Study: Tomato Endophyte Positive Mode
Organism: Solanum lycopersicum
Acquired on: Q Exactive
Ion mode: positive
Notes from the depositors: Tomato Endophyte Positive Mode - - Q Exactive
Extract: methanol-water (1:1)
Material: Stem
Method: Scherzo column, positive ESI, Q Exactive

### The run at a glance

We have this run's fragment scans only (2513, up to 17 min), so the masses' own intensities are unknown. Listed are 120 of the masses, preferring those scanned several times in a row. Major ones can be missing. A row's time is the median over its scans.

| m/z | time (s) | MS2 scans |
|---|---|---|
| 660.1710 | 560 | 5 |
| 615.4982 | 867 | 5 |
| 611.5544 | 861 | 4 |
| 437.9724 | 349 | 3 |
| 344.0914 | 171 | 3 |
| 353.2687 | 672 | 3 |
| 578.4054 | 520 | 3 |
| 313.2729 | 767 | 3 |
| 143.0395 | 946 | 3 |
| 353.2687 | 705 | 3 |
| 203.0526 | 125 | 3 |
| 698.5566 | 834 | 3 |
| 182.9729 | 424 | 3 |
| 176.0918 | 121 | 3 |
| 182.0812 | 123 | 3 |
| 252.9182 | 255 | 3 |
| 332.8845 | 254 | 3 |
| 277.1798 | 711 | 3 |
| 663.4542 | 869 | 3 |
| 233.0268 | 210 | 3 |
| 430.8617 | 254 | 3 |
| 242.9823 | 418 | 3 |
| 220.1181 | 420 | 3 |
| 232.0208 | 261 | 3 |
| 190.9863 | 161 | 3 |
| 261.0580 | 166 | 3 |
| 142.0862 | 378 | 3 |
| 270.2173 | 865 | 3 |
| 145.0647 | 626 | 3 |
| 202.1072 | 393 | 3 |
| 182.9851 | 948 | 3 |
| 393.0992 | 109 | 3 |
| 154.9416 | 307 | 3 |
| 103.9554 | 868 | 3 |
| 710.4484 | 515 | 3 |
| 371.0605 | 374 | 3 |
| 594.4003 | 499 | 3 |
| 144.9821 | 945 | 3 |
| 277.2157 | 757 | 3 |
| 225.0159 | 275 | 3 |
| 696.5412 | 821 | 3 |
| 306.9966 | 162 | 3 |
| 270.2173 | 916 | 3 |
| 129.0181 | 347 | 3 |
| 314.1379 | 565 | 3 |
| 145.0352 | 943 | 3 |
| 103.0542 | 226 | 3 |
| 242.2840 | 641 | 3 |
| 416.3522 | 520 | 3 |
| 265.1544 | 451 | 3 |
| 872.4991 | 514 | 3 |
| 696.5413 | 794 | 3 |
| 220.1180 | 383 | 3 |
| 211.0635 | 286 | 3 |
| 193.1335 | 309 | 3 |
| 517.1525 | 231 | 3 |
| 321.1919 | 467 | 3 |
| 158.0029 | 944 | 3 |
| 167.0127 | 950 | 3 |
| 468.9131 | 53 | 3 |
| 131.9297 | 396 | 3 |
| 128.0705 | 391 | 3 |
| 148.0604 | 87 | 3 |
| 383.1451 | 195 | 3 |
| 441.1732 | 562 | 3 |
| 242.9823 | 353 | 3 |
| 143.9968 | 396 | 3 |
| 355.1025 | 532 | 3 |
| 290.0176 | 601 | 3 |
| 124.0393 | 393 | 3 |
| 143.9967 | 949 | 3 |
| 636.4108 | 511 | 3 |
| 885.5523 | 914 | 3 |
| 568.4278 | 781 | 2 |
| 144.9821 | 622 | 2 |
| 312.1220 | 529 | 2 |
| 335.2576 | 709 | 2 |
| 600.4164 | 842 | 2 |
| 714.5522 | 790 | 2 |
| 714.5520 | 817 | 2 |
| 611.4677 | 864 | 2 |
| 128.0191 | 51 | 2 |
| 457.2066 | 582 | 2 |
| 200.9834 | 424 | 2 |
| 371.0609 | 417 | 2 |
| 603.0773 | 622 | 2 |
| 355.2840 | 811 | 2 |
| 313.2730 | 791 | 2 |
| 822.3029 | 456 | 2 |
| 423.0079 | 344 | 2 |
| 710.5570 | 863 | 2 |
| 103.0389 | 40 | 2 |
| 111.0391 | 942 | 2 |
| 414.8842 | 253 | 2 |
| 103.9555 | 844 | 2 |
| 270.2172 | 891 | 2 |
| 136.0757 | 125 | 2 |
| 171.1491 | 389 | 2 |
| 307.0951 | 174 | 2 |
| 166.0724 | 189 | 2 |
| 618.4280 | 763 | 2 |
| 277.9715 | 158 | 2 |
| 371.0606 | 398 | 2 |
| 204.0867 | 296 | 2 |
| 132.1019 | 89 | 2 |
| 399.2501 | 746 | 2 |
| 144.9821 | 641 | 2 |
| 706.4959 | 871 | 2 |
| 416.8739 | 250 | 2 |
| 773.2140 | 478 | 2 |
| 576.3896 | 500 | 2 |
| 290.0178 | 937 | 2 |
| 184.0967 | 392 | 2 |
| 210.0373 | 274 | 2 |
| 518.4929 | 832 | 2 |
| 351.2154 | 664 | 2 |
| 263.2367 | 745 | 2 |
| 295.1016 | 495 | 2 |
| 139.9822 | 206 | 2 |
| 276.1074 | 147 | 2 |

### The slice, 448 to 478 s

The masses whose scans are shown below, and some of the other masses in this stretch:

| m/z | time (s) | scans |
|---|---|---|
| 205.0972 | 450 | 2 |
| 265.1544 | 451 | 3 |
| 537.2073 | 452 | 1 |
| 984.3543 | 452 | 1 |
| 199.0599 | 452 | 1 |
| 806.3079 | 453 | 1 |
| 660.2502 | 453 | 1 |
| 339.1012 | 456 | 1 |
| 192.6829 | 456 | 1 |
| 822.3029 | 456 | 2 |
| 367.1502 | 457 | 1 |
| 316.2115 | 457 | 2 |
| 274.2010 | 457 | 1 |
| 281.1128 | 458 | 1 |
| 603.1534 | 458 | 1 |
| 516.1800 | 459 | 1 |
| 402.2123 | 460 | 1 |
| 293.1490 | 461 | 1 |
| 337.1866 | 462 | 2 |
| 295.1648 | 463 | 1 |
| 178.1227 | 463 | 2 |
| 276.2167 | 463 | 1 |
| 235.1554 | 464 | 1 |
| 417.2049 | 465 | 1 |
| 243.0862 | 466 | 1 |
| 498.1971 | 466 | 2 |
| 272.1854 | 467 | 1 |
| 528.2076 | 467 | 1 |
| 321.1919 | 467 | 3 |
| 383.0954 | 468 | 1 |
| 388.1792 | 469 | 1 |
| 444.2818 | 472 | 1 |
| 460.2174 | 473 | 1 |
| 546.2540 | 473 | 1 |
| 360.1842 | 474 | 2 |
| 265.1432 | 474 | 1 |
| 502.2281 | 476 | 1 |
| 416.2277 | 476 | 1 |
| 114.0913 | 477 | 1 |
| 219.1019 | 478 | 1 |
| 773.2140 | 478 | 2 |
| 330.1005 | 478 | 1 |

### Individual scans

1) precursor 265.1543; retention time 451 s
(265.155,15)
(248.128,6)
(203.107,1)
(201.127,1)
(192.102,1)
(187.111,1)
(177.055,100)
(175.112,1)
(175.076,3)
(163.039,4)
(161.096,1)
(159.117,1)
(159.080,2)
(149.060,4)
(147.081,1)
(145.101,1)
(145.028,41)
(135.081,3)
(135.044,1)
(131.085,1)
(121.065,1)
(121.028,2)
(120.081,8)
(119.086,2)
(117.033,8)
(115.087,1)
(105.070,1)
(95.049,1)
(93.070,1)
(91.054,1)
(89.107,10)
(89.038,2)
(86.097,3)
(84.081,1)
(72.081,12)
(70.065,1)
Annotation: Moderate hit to Feruloylputrescine, COc1cc(C=CC(=O)NCCCCN)ccc1O; C14H20N2O3 as [M+H]+. The formula is firmer than the structure.
Fragment ions:
m/z 72.081 C4H10N+ (C10H11NO3 lost)
m/z 89.038 C7H5+ (C7H16N2O3 lost)
m/z 89.107 C4H13N2+ (C10H8O3 lost)
m/z 91.054 C7H7+ (C7H14N2O3 lost)
m/z 115.087 C5H11N2O+ (C9H10O2 lost)
m/z 117.033 C8H5O+ (C6H16N2O2 lost)
m/z 135.044 C8H7O2+ (C6H14N2O lost)
m/z 145.028 C9H5O2+
m/z 149.060 C9H9O2+ (C5H12N2O lost)
m/z 163.039 C9H7O3+ (C5H14N2 lost)
m/z 177.055 C10H9O3+ (C4H12N2 lost)
m/z 248.128 C14H18NO3+ (NH3 lost)
m/z 265.155 precursor

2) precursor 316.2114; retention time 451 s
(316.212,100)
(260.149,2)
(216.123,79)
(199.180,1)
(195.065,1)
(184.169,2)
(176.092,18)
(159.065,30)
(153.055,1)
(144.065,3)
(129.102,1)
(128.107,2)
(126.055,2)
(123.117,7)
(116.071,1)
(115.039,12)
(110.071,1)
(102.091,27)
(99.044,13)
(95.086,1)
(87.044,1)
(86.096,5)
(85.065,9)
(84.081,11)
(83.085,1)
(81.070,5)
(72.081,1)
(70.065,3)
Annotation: Composition C16H30NO5+; not identified further. (p = 1.00).
Fragment ions:
m/z 81.070 C6H9+
m/z 84.081 C5H10N+
m/z 85.065 C5H9O+
m/z 86.096 C5H12N+
m/z 99.044 C5H7O2+
m/z 102.091 C5H12NO+
m/z 115.039 C5H7O3+
m/z 123.117 C9H15+ (C7H15NO5 lost)
m/z 159.065 C7H11O4+ (C9H19NO lost)
m/z 176.092 C7H14NO4+ (C9H16O lost)
m/z 216.123 C10H18NO4+ (C6H12O lost)
m/z 316.212 precursor

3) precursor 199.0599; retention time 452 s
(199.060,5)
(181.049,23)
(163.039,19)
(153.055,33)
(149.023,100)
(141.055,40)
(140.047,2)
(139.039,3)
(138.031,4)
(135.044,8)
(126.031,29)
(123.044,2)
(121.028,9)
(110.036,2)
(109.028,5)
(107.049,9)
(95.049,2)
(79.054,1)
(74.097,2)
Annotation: C9H11O5+; most likely C9H10O5 as [M+H]+. No structure assigned. (p = 0.99).
Fragment ions:
m/z 107.049 C7H7O+ (C2H4O4 lost)
m/z 109.028 C6H5O2+ (C3H6O3 lost)
m/z 121.028 C7H5O2+ (C2H6O3 lost)
m/z 126.031 C6H6O3+•
m/z 135.044 C8H7O2+ (CH2O2 + H2O lost)
m/z 141.055 C7H9O3+ (C2H2O2 lost)
m/z 149.023 C8H5O3+
m/z 153.055 C8H9O3+ (CH2O2 lost)
m/z 163.039 C9H7O3+ (2 H2O lost)
m/z 181.049 C9H9O4+ (H2O lost)
m/z 199.060 precursor

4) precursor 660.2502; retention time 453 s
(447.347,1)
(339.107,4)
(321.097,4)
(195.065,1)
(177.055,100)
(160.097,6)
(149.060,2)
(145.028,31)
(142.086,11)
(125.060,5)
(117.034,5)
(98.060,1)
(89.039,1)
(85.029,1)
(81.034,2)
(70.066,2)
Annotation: Tentative composition C29H42NO16+. (p = 0.84).
Fragment ions:
m/z 117.034 C8H5O+
m/z 125.060 C7H9O2+
m/z 142.086 C7H12NO2+
m/z 145.028 C9H5O2+
m/z 160.097 C7H14NO3+
m/z 177.055 C10H9O3+
m/z 321.097 C16H17O7+

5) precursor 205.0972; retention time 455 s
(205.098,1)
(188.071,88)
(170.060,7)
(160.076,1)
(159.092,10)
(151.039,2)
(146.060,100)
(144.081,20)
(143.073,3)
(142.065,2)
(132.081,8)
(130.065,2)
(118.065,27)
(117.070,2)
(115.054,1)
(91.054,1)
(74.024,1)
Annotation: Neutral formula C11H12N2O2 ([M+H]+); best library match Tryptophan, SMILES NC(Cc1c[nH]c2ccccc12)C(=O)O. The isomer O=C(O)CNCc1c[nH]c2ccccc12 fits about as well.
Fragment ions:
m/z 74.024 C2H4NO2+ (C9H9N lost)
m/z 91.054 C7H7+ (C4H6N2O2 lost)
m/z 115.054 C9H7+ (C2H6N2O2 lost)
m/z 117.070 C9H9+ (C2H4N2O2 lost)
m/z 118.065 C8H8N+ (C3H5NO2 lost)
m/z 130.065 C9H8N+ (C2H5NO2 lost)
m/z 132.081 C9H10N+ (C2H3NO2 lost)
m/z 142.065 C10H8N+ (CH5NO2 lost)
m/z 144.081 C10H10N+ (CH3NO2 lost)
m/z 146.060 C9H8NO+ (C2H5NO lost)
m/z 159.092 C10H11N2+ (CH2O2 lost)
m/z 160.076 C10H10NO+ (CH3NO lost)
m/z 170.060 C11H8NO+ (H2O + NH3 lost)
m/z 188.071 C11H10NO2+ (NH3 lost)
m/z 205.098 precursor

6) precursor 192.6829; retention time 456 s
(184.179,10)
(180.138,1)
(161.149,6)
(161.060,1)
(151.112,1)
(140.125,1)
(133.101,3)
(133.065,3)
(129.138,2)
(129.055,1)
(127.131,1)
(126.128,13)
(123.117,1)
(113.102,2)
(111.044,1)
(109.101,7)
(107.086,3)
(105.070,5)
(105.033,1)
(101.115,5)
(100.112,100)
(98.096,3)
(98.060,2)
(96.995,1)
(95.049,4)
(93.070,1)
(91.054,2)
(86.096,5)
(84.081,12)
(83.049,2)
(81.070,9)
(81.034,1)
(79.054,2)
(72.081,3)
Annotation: Formula: undetermined. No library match.

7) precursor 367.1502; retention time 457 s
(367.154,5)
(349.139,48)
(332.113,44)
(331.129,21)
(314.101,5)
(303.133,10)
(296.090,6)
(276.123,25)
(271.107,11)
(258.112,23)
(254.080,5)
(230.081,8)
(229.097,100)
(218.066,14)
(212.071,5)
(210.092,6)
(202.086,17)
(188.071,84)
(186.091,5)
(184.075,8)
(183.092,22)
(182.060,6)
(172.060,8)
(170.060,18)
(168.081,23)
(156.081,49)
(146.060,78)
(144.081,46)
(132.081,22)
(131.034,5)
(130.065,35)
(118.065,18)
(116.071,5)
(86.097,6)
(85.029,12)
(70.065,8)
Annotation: Tentative: 1-beta-D-Glucopyranosyl-L-tryptophan (C17H22N2O7, [M+H]+), NC(Cc1cn(C2OC(CO)C(O)C(O)C2O)c2ccccc12)C(=O)O, or a close isomer.
Fragment ions:
m/z 85.029 C4H5O2+
m/z 118.065 C8H8N+
m/z 130.065 C9H8N+
m/z 132.081 C9H10N+
m/z 144.081 C10H10N+
m/z 146.060 C9H8NO+
m/z 156.081 C11H10N+
m/z 168.081 C12H10N+ (C5H13NO7 lost)
m/z 170.060 C11H8NO+ (C6H15NO6 lost)
m/z 172.060 C7H10NO4+ (C10H13NO3 lost)
m/z 182.060 C12H8NO+
m/z 183.092 C12H11N2+ (C5H12O7 lost)
m/z 184.075 C12H10NO+ (C5H13NO6 lost)
m/z 186.091 C12H12NO+ (C5H11NO6 lost)
m/z 188.071 C11H10NO2+ (C6H13NO5 lost)
m/z 202.086 C12H12NO2+ (C5H11NO5 lost)
m/z 210.092 C14H12NO+
m/z 218.066 C8H12NO6+ (C9H11NO lost)
m/z 229.097 C13H13N2O2+ (C4H10O5 lost)
m/z 230.081 C13H12NO3+ (C4H11NO4 lost)
m/z 258.112 C15H16NO3+ (C2H7NO4 lost)
m/z 276.123 C15H18NO4+ (C2H5NO3 lost)
m/z 303.133 C16H19N2O4+ (CH2O2 + H2O lost)
m/z 314.101 C17H16NO5+ (2 H2O + NH3 lost)
m/z 332.113 C17H18NO6+ (H2O + NH3 lost)
m/z 367.154 precursor

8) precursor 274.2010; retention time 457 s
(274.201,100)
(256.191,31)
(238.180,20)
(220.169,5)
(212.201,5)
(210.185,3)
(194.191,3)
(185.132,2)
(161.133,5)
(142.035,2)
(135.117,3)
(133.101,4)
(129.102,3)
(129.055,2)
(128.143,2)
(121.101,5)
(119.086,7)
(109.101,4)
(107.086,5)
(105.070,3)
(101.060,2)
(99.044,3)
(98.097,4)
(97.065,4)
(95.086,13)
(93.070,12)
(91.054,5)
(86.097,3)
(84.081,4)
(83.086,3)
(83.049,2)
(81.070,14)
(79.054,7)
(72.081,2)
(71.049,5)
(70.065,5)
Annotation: C14H28NO4+; most likely C14H27NO4 as [M+H]+. No structure assigned. (p = 0.84).
Fragment ions:
m/z 70.065 C4H8N+
m/z 71.049 C4H7O+
m/z 72.081 C4H10N+
m/z 79.054 C6H7+
m/z 81.070 C6H9+ (C8H19NO4 lost)
m/z 83.049 C5H7O+ (C9H21NO3 lost)
m/z 83.086 C6H11+ (C8H17NO4 lost)
m/z 84.081 C5H10N+ (C9H18O4 lost)
m/z 86.097 C5H12N+ (C9H16O4 lost)
m/z 91.054 C7H7+
m/z 93.070 C7H9+
m/z 95.086 C7H11+ (C7H17NO4 lost)
m/z 97.065 C6H9O+ (C8H19NO3 lost)
m/z 98.097 C6H12N+ (C8H16O4 lost)
m/z 99.044 C5H7O2+ (C9H21NO2 lost)
m/z 101.060 C5H9O2+ (C9H19NO2 lost)
m/z 105.070 C8H9+
m/z 107.086 C8H11+
m/z 109.101 C8H13+ (C6H15NO4 lost)
m/z 119.086 C9H11+
m/z 121.101 C9H13+
m/z 128.143 C8H18N+ (C6H10O4 lost)
m/z 129.055 C6H9O3+ (C8H19NO lost)
m/z 133.101 C10H13+
m/z 135.117 C10H15+
m/z 161.133 C12H17+
m/z 185.132 C14H17+
m/z 194.191 C13H24N+ (CH4O4 lost)
m/z 210.185 C13H24NO+ (CH2O2 + H2O lost)
m/z 212.201 C13H26NO+ (CH2O3 lost)
m/z 220.169 C14H22NO+ (3 H2O lost)
m/z 238.180 C14H24NO2+ (2 H2O lost)
m/z 256.191 C14H26NO3+ (H2O lost)
m/z 274.201 precursor

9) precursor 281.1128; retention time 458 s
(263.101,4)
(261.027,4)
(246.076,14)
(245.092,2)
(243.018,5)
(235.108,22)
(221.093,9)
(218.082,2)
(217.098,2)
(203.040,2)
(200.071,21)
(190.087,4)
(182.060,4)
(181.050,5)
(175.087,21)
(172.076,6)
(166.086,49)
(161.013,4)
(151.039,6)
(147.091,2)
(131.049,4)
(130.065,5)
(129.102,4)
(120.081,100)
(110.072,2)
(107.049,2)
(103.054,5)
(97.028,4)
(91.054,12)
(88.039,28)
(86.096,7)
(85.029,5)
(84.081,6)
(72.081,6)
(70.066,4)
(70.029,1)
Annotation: [M+H]+, C13H16N2O5, C(Cc1ccccc1)(N=C(O)C(N)CC(=O)O)C(=O)O, Asp-Phe [level 2].
Fragment ions:
m/z 70.029 C3H4NO+
m/z 88.039 C3H6NO2+ (C10H11NO3 lost)
m/z 91.054 C7H7+ benzyl/tropylium
m/z 103.054 C8H7+ (C5H10N2O5 lost)
m/z 107.049 C7H7O+ (C6H10N2O4 lost)
m/z 120.081 C8H10N+ phenylalanine immonium
m/z 130.065 C9H8N+ (C4H9NO5 lost)
m/z 131.049 C9H7O+ (C4H10N2O4 lost)
m/z 147.091 C9H11N2+ (C4H6O5 lost)
m/z 166.086 C9H12NO2+ (C4H5NO3 lost)
m/z 172.076 C11H10NO+ (C2H7NO4 lost)
m/z 175.087 C10H11N2O+ (C3H6O4 lost)
m/z 182.060 C12H8NO+
m/z 190.087 C11H12NO2+ (C2H5NO3 lost)
m/z 200.071 C12H10NO2+
m/z 217.098 C12H13N2O2+ (CH2O2 + H2O lost)
m/z 235.108 C12H15N2O3+ (CH2O2 lost)
m/z 245.092 C13H13N2O3+ (2 H2O lost)
m/z 246.076 C13H12NO4+ (H2O + NH3 lost)

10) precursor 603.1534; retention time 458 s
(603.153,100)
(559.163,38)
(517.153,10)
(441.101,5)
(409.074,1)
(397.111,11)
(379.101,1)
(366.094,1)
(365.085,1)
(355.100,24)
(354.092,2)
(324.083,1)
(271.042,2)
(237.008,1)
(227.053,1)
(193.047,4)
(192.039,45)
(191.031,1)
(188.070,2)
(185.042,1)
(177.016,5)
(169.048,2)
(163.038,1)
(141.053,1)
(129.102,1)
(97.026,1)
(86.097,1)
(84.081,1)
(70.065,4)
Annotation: C23H32NaO17+; most likely C23H32O17 as [M+Na]+. No structure assigned. (p = 0.99).
Fragment ions:
m/z 169.048 C6H10NaO4+
m/z 177.016 C7H6NaO4+
m/z 192.039 C8H9NaO4+•
m/z 193.047 C8H10NaO4+
m/z 271.042 C9H12NaO8+
m/z 355.100 C14H20NaO9+
m/z 397.111 C16H22NaO10+
m/z 441.101 C17H22NaO12+ (C6H10O5 lost)
m/z 517.153 C20H30NaO14+ (C3H2O3 lost)
m/z 559.163 C22H32NaO15+ (CO2 lost)
m/z 603.153 precursor

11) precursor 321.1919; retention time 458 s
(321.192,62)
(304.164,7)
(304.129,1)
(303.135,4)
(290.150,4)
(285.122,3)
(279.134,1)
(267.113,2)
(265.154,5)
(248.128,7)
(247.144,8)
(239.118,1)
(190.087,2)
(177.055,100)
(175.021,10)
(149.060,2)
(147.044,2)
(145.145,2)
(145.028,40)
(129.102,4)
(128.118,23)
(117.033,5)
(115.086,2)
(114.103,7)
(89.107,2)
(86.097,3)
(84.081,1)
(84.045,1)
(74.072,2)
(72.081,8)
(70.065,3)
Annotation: C16H25N4O3+; most likely C16H24N4O3 as [M+H]+. No structure assigned. (p = 0.95).
Chance of each structure for C16H24N4O3 [M+H]+:
CN=C(N)NCCCCNC(=O)C=Cc1ccc(O)c(OC)c1 (in silico) (20%)
none of these (80%)
Fragment ions:
m/z 72.081 C4H10N+
m/z 114.103 C5H12N3+
m/z 117.033 C8H5O+
m/z 128.118 C6H14N3+ (C10H11NO3 lost)
m/z 145.028 C9H5O2+ (C7H20N4O lost)
m/z 177.055 C10H9O3+ (C6H16N4 lost)
m/z 247.144 C14H19N2O2+ (C2H6N2O lost)
m/z 248.128 C14H18NO3+ (C2H7N3 lost)
m/z 265.154 C14H21N2O3+ (C2H4N2 lost)
m/z 321.192 precursor

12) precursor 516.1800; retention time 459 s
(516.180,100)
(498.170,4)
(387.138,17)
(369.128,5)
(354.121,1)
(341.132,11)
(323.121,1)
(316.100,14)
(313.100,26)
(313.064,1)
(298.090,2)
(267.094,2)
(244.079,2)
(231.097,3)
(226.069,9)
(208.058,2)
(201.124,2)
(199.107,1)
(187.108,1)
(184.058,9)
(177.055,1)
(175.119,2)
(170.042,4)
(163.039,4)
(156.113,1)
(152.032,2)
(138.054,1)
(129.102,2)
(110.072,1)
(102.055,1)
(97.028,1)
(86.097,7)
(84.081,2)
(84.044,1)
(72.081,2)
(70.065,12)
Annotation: Tentative composition C19H31N3NaO12+. (p = 0.56).
Chance of each structure for C19H31N3O12 [M+Na]+:
CC(=O)NC1C(O)OC(CO)C(O)C1OC(C)C(=O)NC(C)C(=O)NC(CCC(=O)O)C(=O)O (39%)
none of these (61%)
Fragment ions:
m/z 70.065 C4H8N+
m/z 72.081 C4H10N+
m/z 84.081 C5H10N+
m/z 86.097 C5H12N+
m/z 129.102 C6H13N2O+
m/z 152.032 C5H7NNaO3+
m/z 163.039 C9H7O3+
m/z 170.042 C5H9NNaO4+
m/z 184.058 C6H11NNaO4+
m/z 201.124 C9H17N2O3+
m/z 208.058 C8H11NNaO4+
m/z 226.069 C8H13NNaO5+
m/z 231.097 C9H15N2O5+
m/z 244.079 C8H15NNaO6+
m/z 267.094 C10H16N2NaO5+
m/z 298.090 C11H17NNaO7+
m/z 313.100 C11H18N2NaO7+
m/z 316.100 C11H19NNaO8+
m/z 341.132 C13H22N2NaO7+ (C6H9NO5 lost)
m/z 387.138 C14H24N2NaO9+ (C5H7NO3 lost)
m/z 498.170 C19H29N3NaO11+ (H2O lost)
m/z 516.180 precursor

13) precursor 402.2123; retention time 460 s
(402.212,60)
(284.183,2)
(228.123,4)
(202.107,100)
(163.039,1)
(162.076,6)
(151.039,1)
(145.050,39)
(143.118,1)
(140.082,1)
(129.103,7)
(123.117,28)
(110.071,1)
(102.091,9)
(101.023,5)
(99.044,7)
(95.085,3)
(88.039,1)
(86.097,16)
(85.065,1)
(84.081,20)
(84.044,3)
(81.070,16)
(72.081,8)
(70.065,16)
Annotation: C19H32NO8+; most likely C19H31NO8 as [M+H]+. No structure assigned. (p = 0.94).
Chance of each structure for C19H31NO8 [M+H]+:
CC1(C)CC(OC(=O)CCC(=O)O)CC(C)(C)N1CCOC(=O)CCC(=O)O (in silico) (22%)
none of these (78%)
Fragment ions:
m/z 70.065 C4H8N+
m/z 72.081 C4H10N+
m/z 81.070 C6H9+
m/z 84.081 C5H10N+
m/z 86.097 C5H12N+
m/z 99.044 C5H7O2+
m/z 101.023 C4H5O3+
m/z 102.091 C5H12NO+
m/z 123.117 C9H15+
m/z 145.050 C6H9O4+
m/z 162.076 C6H12NO4+
m/z 202.107 C9H16NO4+
m/z 402.212 precursor

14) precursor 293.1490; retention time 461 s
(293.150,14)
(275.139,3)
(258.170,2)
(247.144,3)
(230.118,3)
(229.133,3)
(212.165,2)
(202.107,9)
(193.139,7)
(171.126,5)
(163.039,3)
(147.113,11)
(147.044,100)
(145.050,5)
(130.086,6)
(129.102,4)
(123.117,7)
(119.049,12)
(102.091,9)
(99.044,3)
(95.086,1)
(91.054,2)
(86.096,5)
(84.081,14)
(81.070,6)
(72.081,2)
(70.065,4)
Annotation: C15H21N2O4+; most likely C15H20N2O4 as [M+H]+. No structure assigned. (p = 0.95).
Chance of each structure for C15H20N2O4 [M+H]+:
NC(CCCCNC(=O)C=Cc1ccc(O)cc1)C(=O)O (in silico) (25%)
none of these (75%)
Fragment ions:
m/z 81.070 C6H9+
m/z 84.081 C5H10N+
m/z 86.096 C5H12N+
m/z 102.091 C5H12NO+ (C10H9NO3 lost)
m/z 119.049 C8H7O+ (C7H14N2O3 lost)
m/z 123.117 C9H15+ (C6H6N2O4 lost)
m/z 130.086 C6H12NO2+ (C9H9NO2 lost)
m/z 145.050 C6H9O4+ (C9H12N2 lost)
m/z 147.044 C9H7O2+ (C6H14N2O2 lost)
m/z 147.113 C6H15N2O2+ (C9H6O2 lost)
m/z 202.107 C9H16NO4+ (C6H5N lost)
m/z 293.150 precursor

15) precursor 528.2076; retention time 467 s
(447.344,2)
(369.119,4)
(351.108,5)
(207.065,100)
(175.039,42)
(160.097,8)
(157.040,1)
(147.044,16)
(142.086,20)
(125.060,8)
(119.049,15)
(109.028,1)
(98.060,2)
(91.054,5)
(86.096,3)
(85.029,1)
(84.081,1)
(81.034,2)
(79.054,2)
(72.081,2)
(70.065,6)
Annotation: Composition C24H34NO12+; not identified further. (p = 0.94).
Fragment ions:
m/z 70.065 C4H8N+
m/z 91.054 C7H7+
m/z 119.049 C8H7O+
m/z 125.060 C7H9O2+
m/z 142.086 C7H12NO2+
m/z 147.044 C9H7O2+
m/z 160.097 C7H14NO3+
m/z 175.039 C10H7O3+
m/z 207.065 C11H11O4+
m/z 351.108 C17H19O8+ (C7H15NO4 lost)
m/z 369.119 C17H21O9+ (C7H13NO3 lost)

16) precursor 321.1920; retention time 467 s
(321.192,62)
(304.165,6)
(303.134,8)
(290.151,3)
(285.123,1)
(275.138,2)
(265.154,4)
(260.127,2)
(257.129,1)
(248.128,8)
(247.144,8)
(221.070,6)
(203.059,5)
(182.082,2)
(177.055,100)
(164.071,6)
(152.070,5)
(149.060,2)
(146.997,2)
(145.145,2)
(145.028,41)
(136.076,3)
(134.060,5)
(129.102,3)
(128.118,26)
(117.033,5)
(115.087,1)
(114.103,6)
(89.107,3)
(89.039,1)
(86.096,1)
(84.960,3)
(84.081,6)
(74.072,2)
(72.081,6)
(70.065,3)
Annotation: C16H25N4O3+; most likely C16H24N4O3 as [M+H]+. No structure assigned. (p = 0.94).
Chance of each structure for C16H24N4O3 [M+H]+:
CN=C(N)NCCCCNC(=O)C=Cc1ccc(O)c(OC)c1 (in silico) (20%)
none of these (80%)
Fragment ions:
m/z 72.081 C4H10N+
m/z 84.081 C5H10N+
m/z 114.103 C5H12N3+
m/z 117.033 C8H5O+
m/z 128.118 C6H14N3+ (C10H11NO3 lost)
m/z 134.060 C8H8NO+ (C8H17N3O2 lost)
m/z 145.028 C9H5O2+ (C7H20N4O lost)
m/z 152.070 C8H10NO2+ (C8H15N3O lost)
m/z 164.071 C9H10NO2+ (C7H15N3O lost)
m/z 177.055 C10H9O3+ (C6H16N4 lost)
m/z 247.144 C14H19N2O2+ (C2H6N2O lost)
m/z 248.128 C14H18NO3+ (C2H7N3 lost)
m/z 304.165 C16H22N3O3+ (NH3 lost)
m/z 321.192 precursor

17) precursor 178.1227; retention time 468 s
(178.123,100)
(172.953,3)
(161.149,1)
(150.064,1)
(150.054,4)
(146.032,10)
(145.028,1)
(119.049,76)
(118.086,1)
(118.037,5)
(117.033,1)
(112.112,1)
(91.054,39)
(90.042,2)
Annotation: Composition C11H16NO+; not identified further. (p = 1.00).
Chance of each structure for C11H16NO [M]+:
[(E)-2-(4-hydroxyphenyl)ethenyl]-trimethylazanium, C[N+](C)(C)C=Cc1ccc(O)cc1 (12%)
trimethyl(phenacyl)azanium, C[N+](C)(C)CC(=O)c1ccccc1 (10%)
trimethyl-(4-methylbenzoyl)azanium, Cc1ccc(C(=O)[N+](C)(C)C)cc1 (6%)
(2-formylphenyl)methyl-trimethylazanium, C[N+](C)(C)Cc1ccccc1C=O (5%)
none of these (67%)
Fragment ions:
m/z 91.054 C7H7+ (C4H9NO lost)
m/z 119.049 C8H7O+ (C3H9N lost)
m/z 178.123 precursor

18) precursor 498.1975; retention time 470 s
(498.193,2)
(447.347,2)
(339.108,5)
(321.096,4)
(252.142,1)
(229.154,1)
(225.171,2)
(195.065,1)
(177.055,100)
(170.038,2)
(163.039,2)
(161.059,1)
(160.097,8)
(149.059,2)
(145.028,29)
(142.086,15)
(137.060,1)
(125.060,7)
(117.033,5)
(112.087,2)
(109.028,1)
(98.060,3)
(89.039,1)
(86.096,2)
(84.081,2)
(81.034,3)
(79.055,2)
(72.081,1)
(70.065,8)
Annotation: Composition C23H32NO11+; not identified further. (p = 0.95).
Fragment ions:
m/z 70.065 C4H8N+
m/z 117.033 C8H5O+
m/z 125.060 C7H9O2+
m/z 142.086 C7H12NO2+
m/z 145.028 C9H5O2+
m/z 160.097 C7H14NO3+
m/z 177.055 C10H9O3+
m/z 321.096 C16H17O7+ (C7H15NO4 lost)
m/z 339.108 C16H19O8+ (C7H13NO3 lost)
m/z 498.193 precursor

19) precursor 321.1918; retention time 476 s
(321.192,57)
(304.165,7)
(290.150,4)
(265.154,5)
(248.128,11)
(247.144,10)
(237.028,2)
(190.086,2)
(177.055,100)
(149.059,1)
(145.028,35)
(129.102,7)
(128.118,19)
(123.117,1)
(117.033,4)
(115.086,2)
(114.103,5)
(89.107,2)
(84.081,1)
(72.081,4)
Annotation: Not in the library, but it fragments like Feruloyl agmatine (COc1cc(C=CC(=O)NCCCCN=C(N)N)ccc1O) offset by +14.0157 = +CH2. That gives C16H24N4O3 ([M+H]+). The scaffold is a hypothesis.
Fragment ions:
m/z 114.103 C5H12N3+
m/z 115.086 C5H11N2O+
m/z 117.033 C8H5O+
m/z 128.118 C6H14N3+ (C10H11NO3 lost)
m/z 129.102 C6H13N2O+ (C10H12N2O2 lost)
m/z 145.028 C9H5O2+ (C7H20N4O lost)
m/z 149.059 C9H9O2+ (C7H16N4O lost)
m/z 177.055 C10H9O3+ (C6H16N4 lost)
m/z 247.144 C14H19N2O2+ (C2H6N2O lost)
m/z 248.128 C14H18NO3+ (C2H7N3 lost)
m/z 290.150 C15H20N3O3+ (CH5N lost)
m/z 304.165 C16H22N3O3+ (NH3 lost)
m/z 321.192 precursor

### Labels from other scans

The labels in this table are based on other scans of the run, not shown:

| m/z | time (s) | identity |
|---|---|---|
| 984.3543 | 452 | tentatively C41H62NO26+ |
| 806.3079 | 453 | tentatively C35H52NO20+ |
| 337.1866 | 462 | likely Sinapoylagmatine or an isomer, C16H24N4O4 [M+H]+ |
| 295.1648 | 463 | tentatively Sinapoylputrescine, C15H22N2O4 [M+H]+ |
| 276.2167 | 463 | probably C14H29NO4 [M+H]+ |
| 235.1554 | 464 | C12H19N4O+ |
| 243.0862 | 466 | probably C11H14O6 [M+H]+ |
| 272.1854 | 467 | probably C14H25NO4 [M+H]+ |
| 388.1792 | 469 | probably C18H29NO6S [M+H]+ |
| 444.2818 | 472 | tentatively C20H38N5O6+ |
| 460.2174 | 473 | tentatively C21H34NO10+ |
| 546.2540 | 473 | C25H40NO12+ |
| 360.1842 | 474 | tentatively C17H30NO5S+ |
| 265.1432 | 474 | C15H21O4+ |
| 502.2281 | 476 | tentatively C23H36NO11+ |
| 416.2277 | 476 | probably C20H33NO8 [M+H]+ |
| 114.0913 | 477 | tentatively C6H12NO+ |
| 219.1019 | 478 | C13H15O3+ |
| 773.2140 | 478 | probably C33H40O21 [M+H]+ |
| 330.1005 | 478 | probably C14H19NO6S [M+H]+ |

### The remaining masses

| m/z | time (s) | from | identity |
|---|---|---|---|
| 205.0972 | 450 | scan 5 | putatively Tryptophan or an isomer, C11H12N2O2 [M+H]+ |
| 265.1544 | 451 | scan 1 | tentatively Feruloylputrescine or an isomer, C14H20N2O3 [M+H]+ |
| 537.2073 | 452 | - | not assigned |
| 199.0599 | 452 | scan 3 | probably C9H10O5 [M+H]+ |
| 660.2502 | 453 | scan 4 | tentatively C29H42NO16+ |
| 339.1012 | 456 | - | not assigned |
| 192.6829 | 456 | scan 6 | not assigned |
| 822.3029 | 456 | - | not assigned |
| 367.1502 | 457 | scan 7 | tentatively 1-beta-D-Glucopyranosyl-L-tryptophan or an isomer, C17H22N2O7 [M+H]+ |
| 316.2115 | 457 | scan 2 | C16H30NO5+ |
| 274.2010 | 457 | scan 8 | probably C14H27NO4 [M+H]+ |
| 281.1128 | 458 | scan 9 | putatively Asp-Phe, C13H16N2O5 [M+H]+ |
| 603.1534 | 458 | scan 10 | probably C23H32O17 [M+Na]+ |
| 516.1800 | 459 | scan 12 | tentatively C19H31N3NaO12+ |
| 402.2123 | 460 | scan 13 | probably C19H31NO8 [M+H]+ |
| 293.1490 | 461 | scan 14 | probably C15H20N2O4 [M+H]+ |
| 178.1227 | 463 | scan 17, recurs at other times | C11H16NO+ (perhaps background, or a peak's tail) |
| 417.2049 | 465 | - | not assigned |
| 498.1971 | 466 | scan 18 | C23H32NO11+ |
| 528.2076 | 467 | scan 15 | C24H34NO12+ |
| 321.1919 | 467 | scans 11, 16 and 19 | probably C16H24N4O3 [M+H]+ |
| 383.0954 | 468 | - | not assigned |